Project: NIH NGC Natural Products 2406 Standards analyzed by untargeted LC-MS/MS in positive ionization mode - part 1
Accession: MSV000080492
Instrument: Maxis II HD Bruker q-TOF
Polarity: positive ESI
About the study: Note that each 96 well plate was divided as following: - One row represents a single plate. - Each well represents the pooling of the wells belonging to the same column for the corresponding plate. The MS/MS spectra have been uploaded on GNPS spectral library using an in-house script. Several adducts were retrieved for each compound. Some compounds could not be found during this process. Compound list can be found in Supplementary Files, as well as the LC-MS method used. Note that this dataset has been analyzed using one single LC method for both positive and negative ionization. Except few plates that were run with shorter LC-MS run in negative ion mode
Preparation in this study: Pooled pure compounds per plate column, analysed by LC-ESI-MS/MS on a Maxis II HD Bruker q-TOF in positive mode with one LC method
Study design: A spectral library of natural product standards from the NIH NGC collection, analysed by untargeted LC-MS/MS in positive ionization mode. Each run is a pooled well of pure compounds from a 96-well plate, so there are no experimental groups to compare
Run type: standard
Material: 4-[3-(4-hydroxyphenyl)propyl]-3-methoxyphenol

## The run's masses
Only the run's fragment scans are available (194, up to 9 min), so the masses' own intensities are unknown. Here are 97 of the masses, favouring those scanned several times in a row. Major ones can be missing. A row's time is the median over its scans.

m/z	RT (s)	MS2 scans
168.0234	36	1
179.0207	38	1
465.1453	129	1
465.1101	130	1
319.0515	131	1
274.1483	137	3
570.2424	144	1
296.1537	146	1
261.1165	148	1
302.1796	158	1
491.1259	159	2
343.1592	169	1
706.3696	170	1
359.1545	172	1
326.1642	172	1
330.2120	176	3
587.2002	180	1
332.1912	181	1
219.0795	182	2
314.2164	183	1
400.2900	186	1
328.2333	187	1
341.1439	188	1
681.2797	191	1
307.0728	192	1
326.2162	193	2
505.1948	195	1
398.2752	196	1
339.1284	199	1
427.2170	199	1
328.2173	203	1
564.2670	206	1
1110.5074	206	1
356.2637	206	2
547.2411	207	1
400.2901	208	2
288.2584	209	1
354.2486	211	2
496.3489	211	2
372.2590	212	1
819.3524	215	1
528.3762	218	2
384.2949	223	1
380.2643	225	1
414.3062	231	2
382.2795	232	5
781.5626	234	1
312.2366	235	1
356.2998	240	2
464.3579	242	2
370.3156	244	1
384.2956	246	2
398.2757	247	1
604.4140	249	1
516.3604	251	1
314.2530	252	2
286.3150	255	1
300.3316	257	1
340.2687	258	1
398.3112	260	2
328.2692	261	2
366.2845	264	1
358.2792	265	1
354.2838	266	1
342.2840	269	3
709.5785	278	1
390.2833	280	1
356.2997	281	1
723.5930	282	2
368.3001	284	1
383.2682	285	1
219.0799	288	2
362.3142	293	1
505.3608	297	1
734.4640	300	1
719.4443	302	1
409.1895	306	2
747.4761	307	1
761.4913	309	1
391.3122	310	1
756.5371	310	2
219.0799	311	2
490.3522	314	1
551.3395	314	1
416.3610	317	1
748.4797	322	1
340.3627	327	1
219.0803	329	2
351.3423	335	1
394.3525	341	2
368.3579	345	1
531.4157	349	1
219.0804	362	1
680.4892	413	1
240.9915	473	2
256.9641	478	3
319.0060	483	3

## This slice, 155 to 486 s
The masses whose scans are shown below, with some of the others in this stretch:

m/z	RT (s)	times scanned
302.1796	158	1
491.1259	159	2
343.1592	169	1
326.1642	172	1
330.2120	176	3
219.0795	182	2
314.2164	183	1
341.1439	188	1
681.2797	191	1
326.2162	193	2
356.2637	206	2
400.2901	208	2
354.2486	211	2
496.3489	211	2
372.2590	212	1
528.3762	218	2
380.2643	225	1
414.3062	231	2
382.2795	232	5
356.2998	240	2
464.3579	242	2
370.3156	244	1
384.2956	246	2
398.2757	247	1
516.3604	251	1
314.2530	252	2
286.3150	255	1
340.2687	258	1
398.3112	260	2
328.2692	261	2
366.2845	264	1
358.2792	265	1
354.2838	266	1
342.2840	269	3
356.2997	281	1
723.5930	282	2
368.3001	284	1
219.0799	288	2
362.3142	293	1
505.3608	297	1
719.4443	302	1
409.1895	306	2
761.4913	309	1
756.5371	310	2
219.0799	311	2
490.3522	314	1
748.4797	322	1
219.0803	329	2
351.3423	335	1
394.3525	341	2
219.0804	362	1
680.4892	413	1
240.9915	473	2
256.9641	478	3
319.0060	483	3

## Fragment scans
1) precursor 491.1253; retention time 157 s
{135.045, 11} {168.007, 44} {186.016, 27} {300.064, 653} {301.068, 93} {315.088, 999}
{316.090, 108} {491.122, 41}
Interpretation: Likely formula C23H22O12 ([M+H]+, ion C23H23O12+). Estimated probability 1.00. Likely class: Flavonoids.
Fragment ions:
- 315.088 = C17H15O6+ (C6H8O6 lost)
- 491.122 = C23H23O12+ precursor

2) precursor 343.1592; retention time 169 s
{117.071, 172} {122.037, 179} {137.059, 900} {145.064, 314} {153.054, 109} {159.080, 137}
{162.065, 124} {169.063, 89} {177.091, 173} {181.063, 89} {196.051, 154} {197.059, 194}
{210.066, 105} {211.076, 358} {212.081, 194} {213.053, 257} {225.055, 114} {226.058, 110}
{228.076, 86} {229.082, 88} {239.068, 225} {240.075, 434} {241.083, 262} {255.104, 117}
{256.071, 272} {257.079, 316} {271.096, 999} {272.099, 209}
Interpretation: The ion is C20H23O5+. Estimated probability 0.99.
Fragment ions:
- 117.071 = C9H9+
- 137.059 = C8H9O2+
- 145.064 = C10H9O+ (C10H14O4 lost)
- 153.054 = C8H9O3+ (C12H14O2 lost)
- 159.080 = C11H11O+ (C9H12O4 lost)
- 169.063 = C12H9O+ (C8H14O4 lost)
- 177.091 = C11H13O2+ (C9H10O3 lost)
- 181.063 = C13H9O+ (C7H14O4 lost)
- 197.059 = C13H9O2+ (C7H14O3 lost)
- 211.076 = C14H11O2+ (C6H12O3 lost)
- 213.053 = C13H9O3+ (C7H14O2 lost)
- 225.055 = C14H9O3+ (C6H14O2 lost)
- 239.068 = C15H11O3+ (C5H12O2 lost)
- 241.083 = C15H13O3+ (C5H10O2 lost)
- 255.104 = C16H15O3+ (C4H8O2 lost)
- 257.079 = C15H13O4+ (C5H10O lost)
- 271.096 = C16H15O4+ (C4H8O lost)

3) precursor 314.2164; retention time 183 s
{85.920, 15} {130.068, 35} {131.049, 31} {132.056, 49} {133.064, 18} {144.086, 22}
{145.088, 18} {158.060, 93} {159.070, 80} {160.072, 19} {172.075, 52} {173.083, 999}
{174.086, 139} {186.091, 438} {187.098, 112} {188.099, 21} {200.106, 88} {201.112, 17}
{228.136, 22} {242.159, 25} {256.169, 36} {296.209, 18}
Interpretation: Likely formula C20H27NO2 ([M+H]+, ion C20H28NO2+). Estimated probability 0.92. Likely class: Quinolines and derivatives.
Structure candidates for C20H27NO2 [M+H]+, most likely first:
- 0.30 1-methyl-2-(9-oxodecyl)quinolin-4-one, CC(=O)CCCCCCCCc1cc(=O)c2ccccc2n1C
- 0.10 1-methoxy-3-methyl-2-[(E)-non-2-enyl]quinolin-4-one, CCCCCCC=CCc1c(C)c(=O)c2ccccc2n1OC
- 0.60 none of these
Fragment ions:
- 158.060 = C10H8NO+ (C10H20O lost)
- 172.075 = C11H10NO+ (C9H18O lost)
- 186.091 = C12H12NO+ (C8H16O lost)
- 200.106 = C13H14NO+ (C7H14O lost)

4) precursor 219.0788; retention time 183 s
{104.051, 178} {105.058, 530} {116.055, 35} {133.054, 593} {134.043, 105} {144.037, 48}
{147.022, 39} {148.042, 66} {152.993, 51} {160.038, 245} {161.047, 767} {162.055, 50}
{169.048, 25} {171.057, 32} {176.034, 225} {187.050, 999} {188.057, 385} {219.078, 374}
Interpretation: Likely formula C11H10N2O3 ([M+H]+, ion C11H11N2O3+). Estimated probability 0.74.
Fragment ions:
- 104.051 = C7H6N+ (C4H5NO3 lost)
- 160.038 = C9H6NO2+ (C2H5NO lost)
- 162.055 = C9H8NO2+ (C2H3NO lost)
- 176.034 = C9H6NO3+ (C2H5N lost)
- 187.050 = C10H7N2O2+ (CH4O lost)
- 219.078 = C11H11N2O3+ precursor

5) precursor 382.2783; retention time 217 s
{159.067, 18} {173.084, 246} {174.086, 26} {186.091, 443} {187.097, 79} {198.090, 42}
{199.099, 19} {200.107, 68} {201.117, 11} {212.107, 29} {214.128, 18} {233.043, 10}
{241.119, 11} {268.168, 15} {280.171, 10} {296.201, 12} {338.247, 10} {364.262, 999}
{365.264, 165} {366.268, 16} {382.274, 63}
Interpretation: Likely formula C25H35NO2 ([M+H]+, ion C25H36NO2+). Estimated probability 0.94. Likely class: Quinolines and derivatives.
Fragment ions:
- 186.091 = C12H12NO+ (C13H24O lost)
- 198.090 = C13H12NO+ (C12H24O lost)
- 200.107 = C13H14NO+ (C12H22O lost)
- 364.262 = C25H34NO+ (H2O lost)
- 382.274 = C25H36NO2+ precursor

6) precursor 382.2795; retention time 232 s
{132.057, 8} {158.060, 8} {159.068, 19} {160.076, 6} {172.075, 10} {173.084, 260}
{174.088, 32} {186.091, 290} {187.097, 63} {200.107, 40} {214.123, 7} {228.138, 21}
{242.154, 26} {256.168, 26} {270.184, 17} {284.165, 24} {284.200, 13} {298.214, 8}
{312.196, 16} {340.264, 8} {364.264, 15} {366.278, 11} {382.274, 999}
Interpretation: Likely formula C25H35NO2 ([M+H]+, ion C25H36NO2+). Estimated probability 0.77.
Fragment ions:
- 186.091 = C12H12NO+ (C13H24O lost)
- 200.107 = C13H14NO+ (C12H22O lost)
- 228.138 = C15H18NO+ (C10H18O lost)
- 242.154 = C16H20NO+ (C9H16O lost)
- 256.168 = C17H22NO+ (C8H14O lost)
- 270.184 = C18H24NO+ (C7H12O lost)
- 284.165 = C18H22NO2+ (C7H14 lost)
- 284.200 = C19H26NO+ (C6H10O lost)
- 312.196 = C20H26NO2+ (C5H10 lost)
- 364.264 = C25H34NO+ (H2O lost)
- 382.274 = C25H36NO2+ precursor

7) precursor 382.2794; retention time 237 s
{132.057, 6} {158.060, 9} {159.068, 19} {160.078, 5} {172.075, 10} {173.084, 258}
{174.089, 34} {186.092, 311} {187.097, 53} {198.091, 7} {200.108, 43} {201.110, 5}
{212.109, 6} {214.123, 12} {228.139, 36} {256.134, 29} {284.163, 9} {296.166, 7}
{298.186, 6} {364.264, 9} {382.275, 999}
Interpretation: Likely formula C25H35NO2 ([M+H]+, ion C25H36NO2+). Estimated probability 0.77.
Fragment ions:
- 186.092 = C12H12NO+ (C13H24O lost)
- 200.108 = C13H14NO+ (C12H22O lost)
- 228.139 = C15H18NO+ (C10H18O lost)
- 256.134 = C16H18NO2+ (C9H18 lost)
- 382.275 = C25H36NO2+ precursor

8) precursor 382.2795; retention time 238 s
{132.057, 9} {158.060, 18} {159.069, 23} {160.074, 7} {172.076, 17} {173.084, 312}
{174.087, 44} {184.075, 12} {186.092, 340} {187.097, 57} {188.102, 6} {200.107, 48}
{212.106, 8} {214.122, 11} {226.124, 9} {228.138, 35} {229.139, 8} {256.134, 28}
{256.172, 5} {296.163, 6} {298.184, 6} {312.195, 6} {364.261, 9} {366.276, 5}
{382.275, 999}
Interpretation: Likely formula C25H35NO2 ([M+H]+, ion C25H36NO2+). Estimated probability 0.77.
Fragment ions:
- 158.060 = C10H8NO+
- 172.076 = C11H10NO+
- 186.092 = C12H12NO+ (C13H24O lost)
- 200.107 = C13H14NO+ (C12H22O lost)
- 228.138 = C15H18NO+ (C10H18O lost)
- 256.134 = C16H18NO2+ (C9H18 lost)
- 382.275 = C25H36NO2+ precursor

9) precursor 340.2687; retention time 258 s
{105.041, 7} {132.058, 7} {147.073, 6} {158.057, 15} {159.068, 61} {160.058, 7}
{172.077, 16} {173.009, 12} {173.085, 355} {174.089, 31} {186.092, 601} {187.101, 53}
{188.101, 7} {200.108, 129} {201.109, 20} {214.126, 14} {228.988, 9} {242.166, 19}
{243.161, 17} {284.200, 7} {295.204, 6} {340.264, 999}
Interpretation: Likely formula C23H33NO ([M+H]+, ion C23H34NO+). Estimated probability 0.98. Likely class: Quinolines and derivatives.
Fragment ions:
- 186.092 = C12H12NO+ (C11H22 lost)
- 200.108 = C13H14NO+ (C10H20 lost)
- 340.264 = C23H34NO+ precursor

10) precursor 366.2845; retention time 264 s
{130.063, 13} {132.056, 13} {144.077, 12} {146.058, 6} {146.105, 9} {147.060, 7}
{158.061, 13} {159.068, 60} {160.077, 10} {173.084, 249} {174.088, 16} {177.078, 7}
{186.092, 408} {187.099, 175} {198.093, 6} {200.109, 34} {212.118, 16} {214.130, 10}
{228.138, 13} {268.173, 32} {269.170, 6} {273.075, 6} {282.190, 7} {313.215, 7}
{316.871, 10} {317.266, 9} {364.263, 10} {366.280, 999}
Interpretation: Likely formula C25H35NO ([M+H]+, ion C25H36NO+). Estimated probability 0.96. Likely class: Quinolines and derivatives.
Structure candidates for C25H35NO [M+H]+, most likely first:
- 0.48 1-methyl-2-[(6Z,9Z)-pentadeca-6,9-dienyl]quinolin-4-one, CCCCCC=CCC=CCCCCCc1cc(=O)c2ccccc2n1C
- 0.52 none of these
Fragment ions:
- 186.092 = C12H12NO+ (C13H24 lost)
- 268.173 = C18H22NO+ (C7H14 lost)
- 366.280 = C25H36NO+ precursor

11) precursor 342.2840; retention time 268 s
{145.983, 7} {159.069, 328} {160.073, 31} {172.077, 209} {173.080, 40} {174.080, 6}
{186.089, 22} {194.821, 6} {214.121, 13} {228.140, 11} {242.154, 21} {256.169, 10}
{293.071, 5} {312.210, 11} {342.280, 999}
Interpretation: Likely formula C23H35NO ([M+H]+, ion C23H36NO+). Estimated probability 0.97. Likely class: Quinolines and derivatives.
Structure candidates for C23H35NO [M+H]+, most likely first:
- 0.11 2-tetradecyl-1H-quinolin-4-one, CCCCCCCCCCCCCCc1cc(=O)c2ccccc2[nH]1 (in silico)
- 0.04 CC(C)CCCCCCCCCCCc1cc(=O)c2ccccc2[nH]1 (in silico)
- 0.85 none of these
Fragment ions:
- 172.077 = C11H10NO+ (C12H26 lost)
- 242.154 = C16H20NO+ (C7H16 lost)
- 342.280 = C23H36NO+ precursor

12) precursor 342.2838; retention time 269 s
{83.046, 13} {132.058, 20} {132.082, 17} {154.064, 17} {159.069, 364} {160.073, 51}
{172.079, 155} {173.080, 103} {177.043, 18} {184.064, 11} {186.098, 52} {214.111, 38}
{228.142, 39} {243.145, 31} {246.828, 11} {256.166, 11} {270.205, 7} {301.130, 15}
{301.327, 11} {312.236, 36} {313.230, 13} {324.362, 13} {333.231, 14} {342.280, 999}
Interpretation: Likely formula C23H35NO ([M+H]+, ion C23H36NO+).

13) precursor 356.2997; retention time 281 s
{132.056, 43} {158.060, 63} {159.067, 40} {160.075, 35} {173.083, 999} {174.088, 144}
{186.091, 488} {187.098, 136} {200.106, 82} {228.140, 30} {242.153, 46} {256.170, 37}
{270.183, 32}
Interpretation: Tentatively 1-methyl-2-tetradecylquinolin-4-one, CCCCCCCCCCCCCCc1cc(=O)c2ccccc2n1C or a related isomer (C24H37NO, [M+H]+). Estimated probability 0.57.
Fragment ions:
- 158.060 = C10H8NO+ (C14H30 lost)
- 186.091 = C12H12NO+ (C12H26 lost)
- 200.106 = C13H14NO+ (C11H24 lost)
- 242.153 = C16H20NO+ (C8H18 lost)

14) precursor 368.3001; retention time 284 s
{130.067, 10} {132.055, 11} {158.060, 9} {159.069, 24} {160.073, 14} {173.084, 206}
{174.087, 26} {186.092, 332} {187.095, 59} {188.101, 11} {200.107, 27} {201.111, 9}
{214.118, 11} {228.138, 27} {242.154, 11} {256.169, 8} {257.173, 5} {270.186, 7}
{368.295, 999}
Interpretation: Likely formula C25H37NO ([M+H]+, ion C25H38NO+). Estimated probability 0.98. Likely class: Quinolines and derivatives.
Structure candidates for C25H37NO [M+H]+, most likely first:
- 0.13 CCCCCCC=CCCCCCCCc1cc(=O)c2ccccc2n1C (in silico)
- 0.87 none of these
Fragment ions:
- 186.092 = C12H12NO+ (C13H26 lost)
- 200.107 = C13H14NO+ (C12H24 lost)
- 228.138 = C15H18NO+ (C10H20 lost)
- 368.295 = C25H38NO+ precursor

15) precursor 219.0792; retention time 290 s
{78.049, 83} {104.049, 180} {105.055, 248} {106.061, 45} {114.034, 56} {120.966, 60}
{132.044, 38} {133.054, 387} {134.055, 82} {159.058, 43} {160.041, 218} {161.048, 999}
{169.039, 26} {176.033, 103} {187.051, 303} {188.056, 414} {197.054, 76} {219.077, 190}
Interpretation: Likely formula C11H10N2O3 ([M+H]+, ion C11H11N2O3+). Estimated probability 0.74.
Fragment ions:
- 104.049 = C7H6N+ (C4H5NO3 lost)
- 160.041 = C9H6NO2+ (C2H5NO lost)
- 176.033 = C9H6NO3+ (C2H5N lost)
- 187.051 = C10H7N2O2+ (CH4O lost)
- 219.077 = C11H11N2O3+ precursor

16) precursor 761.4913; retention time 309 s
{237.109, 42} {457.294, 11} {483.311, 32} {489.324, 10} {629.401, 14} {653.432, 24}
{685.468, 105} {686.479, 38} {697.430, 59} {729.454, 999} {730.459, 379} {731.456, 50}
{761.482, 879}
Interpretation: Ion formula probably C41H70NaO11+. Estimated probability 0.88.
Fragment ions:
- 237.109 = C11H18NaO4+
- 729.454 = C40H66NaO10+ (CH4O lost)
- 761.482 = C41H70NaO11+ precursor

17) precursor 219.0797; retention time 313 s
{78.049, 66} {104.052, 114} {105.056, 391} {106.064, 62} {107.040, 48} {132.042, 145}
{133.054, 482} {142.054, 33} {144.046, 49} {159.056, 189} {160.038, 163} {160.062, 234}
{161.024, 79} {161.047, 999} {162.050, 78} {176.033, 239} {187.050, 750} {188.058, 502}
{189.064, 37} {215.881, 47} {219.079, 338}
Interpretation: Likely formula C11H10N2O3 ([M+H]+, ion C11H11N2O3+). Estimated probability 0.73.
Fragment ions:
- 106.064 = C7H8N+ (C4H3NO3 lost)
- 144.046 = C9H6NO+ (C2H5NO2 lost)
- 159.056 = C9H7N2O+ (C2H4O2 lost)
- 160.038 = C9H6NO2+ (C2H5NO lost)
- 161.024 = C9H5O3+ (C2H6N2 lost)
- 176.033 = C9H6NO3+ (C2H5N lost)
- 187.050 = C10H7N2O2+ (CH4O lost)
- 219.079 = C11H11N2O3+ precursor

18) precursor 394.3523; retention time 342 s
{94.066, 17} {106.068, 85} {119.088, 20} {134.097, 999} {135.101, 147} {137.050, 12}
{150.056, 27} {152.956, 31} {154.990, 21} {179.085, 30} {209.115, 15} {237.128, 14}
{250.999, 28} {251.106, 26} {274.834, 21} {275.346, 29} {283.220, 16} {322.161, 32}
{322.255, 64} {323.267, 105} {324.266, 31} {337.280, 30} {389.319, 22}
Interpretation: [M+H]+ of C28H43N, probably DODPA, CC(C)(C)CC(C)(C)c1ccc(Nc2ccc(C(C)(C)CC(C)(C)C)cc2)cc1. Estimated probability 0.77.
Structure candidates for C28H43N [M+H]+, most likely first:
- 0.77 DODPA, CC(C)(C)CC(C)(C)c1ccc(Nc2ccc(C(C)(C)CC(C)(C)C)cc2)cc1
- 0.23 none of these
Fragment ions:
- 134.097 = C9H12N+
- 322.255 = C23H32N+ (C5H12 lost)

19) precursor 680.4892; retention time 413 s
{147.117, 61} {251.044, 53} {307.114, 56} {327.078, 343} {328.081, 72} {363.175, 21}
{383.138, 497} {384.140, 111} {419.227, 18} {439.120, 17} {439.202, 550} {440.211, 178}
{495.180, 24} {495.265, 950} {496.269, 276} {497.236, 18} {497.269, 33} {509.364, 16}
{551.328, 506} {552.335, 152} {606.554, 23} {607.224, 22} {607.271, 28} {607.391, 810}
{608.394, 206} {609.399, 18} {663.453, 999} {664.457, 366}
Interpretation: The ion is C42H67NO4P+. Estimated probability 0.94. Likely class: Organic phosphoric acids and derivatives.
Fragment ions:
- 147.117 = C11H15+
- 307.114 = C23H15O+
- 383.138 = C22H24O4P+
- 439.202 = C26H32O4P+
- 495.265 = C30H40O4P+ (C12H27N lost)
- 551.328 = C34H48O4P+ (C8H19N lost)
- 607.391 = C38H56O4P+ (C4H11N lost)
- 663.453 = C42H64O4P+ (NH3 lost)

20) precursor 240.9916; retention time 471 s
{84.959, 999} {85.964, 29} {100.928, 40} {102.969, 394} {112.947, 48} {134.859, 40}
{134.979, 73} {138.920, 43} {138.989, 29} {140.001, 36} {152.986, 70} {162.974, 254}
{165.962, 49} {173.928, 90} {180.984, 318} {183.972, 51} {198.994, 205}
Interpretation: Likely inorganic or metal-containing ion. Estimated probability 0.80.

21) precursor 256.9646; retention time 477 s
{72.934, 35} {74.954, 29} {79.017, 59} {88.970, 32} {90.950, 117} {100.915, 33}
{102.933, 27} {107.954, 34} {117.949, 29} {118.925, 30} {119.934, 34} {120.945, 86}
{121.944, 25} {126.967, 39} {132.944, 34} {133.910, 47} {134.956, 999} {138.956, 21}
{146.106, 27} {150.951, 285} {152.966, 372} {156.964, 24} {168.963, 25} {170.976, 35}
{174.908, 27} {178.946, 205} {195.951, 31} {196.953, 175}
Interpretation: Likely inorganic or metal-containing ion. Estimated probability 0.80.

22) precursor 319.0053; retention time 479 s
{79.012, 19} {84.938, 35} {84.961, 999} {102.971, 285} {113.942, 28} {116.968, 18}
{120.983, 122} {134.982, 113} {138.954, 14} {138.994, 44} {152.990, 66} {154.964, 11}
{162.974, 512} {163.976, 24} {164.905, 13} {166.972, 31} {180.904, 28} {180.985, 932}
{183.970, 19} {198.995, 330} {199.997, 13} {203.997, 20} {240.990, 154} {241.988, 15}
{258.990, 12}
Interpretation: Likely inorganic or metal-containing ion. Estimated probability 0.80.

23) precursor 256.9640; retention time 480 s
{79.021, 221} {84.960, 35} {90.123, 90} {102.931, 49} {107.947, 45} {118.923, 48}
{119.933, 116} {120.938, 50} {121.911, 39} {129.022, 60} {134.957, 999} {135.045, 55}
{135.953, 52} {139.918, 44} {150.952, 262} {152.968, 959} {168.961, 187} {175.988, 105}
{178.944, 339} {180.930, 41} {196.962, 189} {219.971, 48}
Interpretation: Likely inorganic or metal-containing ion. Estimated probability 0.80.

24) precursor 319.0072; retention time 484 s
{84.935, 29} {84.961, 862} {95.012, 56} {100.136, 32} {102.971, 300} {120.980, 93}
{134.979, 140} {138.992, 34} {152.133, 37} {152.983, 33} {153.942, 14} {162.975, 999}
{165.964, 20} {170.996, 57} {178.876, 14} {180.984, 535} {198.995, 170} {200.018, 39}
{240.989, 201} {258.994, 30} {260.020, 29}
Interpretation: Likely inorganic or metal-containing ion. Estimated probability 0.80.

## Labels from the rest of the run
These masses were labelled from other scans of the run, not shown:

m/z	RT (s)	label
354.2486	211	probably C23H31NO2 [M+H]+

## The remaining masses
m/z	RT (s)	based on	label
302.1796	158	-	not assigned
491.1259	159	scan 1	probably C23H22O12 [M+H]+
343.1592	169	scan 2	C20H23O5+
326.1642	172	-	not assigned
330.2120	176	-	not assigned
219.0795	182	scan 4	probably C11H10N2O3 [M+H]+
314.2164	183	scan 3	probably C20H27NO2 [M+H]+
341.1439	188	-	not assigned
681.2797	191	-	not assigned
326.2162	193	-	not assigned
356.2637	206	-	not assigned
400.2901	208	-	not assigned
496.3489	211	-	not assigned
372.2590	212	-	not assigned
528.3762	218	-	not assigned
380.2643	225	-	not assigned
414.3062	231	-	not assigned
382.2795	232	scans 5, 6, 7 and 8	probably C25H35NO2 [M+H]+
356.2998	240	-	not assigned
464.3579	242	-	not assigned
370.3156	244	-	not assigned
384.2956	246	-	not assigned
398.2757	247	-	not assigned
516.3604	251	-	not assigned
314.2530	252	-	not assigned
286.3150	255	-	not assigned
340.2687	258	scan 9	probably C23H33NO [M+H]+
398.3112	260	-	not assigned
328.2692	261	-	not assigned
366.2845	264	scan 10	probably C25H35NO [M+H]+
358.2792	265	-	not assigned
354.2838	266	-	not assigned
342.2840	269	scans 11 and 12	probably C23H35NO [M+H]+
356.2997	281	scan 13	tentatively 1-methyl-2-tetradecylquinolin-4-one or an isomer, C24H37NO [M+H]+
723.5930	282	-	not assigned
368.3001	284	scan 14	probably C25H37NO [M+H]+
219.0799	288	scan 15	probably C11H10N2O3 [M+H]+
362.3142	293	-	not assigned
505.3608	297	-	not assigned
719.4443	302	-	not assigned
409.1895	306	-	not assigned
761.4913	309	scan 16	tentatively C41H70NaO11+
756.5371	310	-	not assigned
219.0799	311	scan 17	probably C11H10N2O3 [M+H]+
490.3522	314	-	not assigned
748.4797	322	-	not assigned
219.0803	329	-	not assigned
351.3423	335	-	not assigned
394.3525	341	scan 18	likely DODPA, C28H43N [M+H]+, usually a lab contaminant
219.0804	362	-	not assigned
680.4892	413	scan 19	C42H67NO4P+
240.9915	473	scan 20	probably an inorganic or metal-containing ion
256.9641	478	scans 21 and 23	probably an inorganic or metal-containing ion
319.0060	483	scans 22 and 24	probably an inorganic or metal-containing ion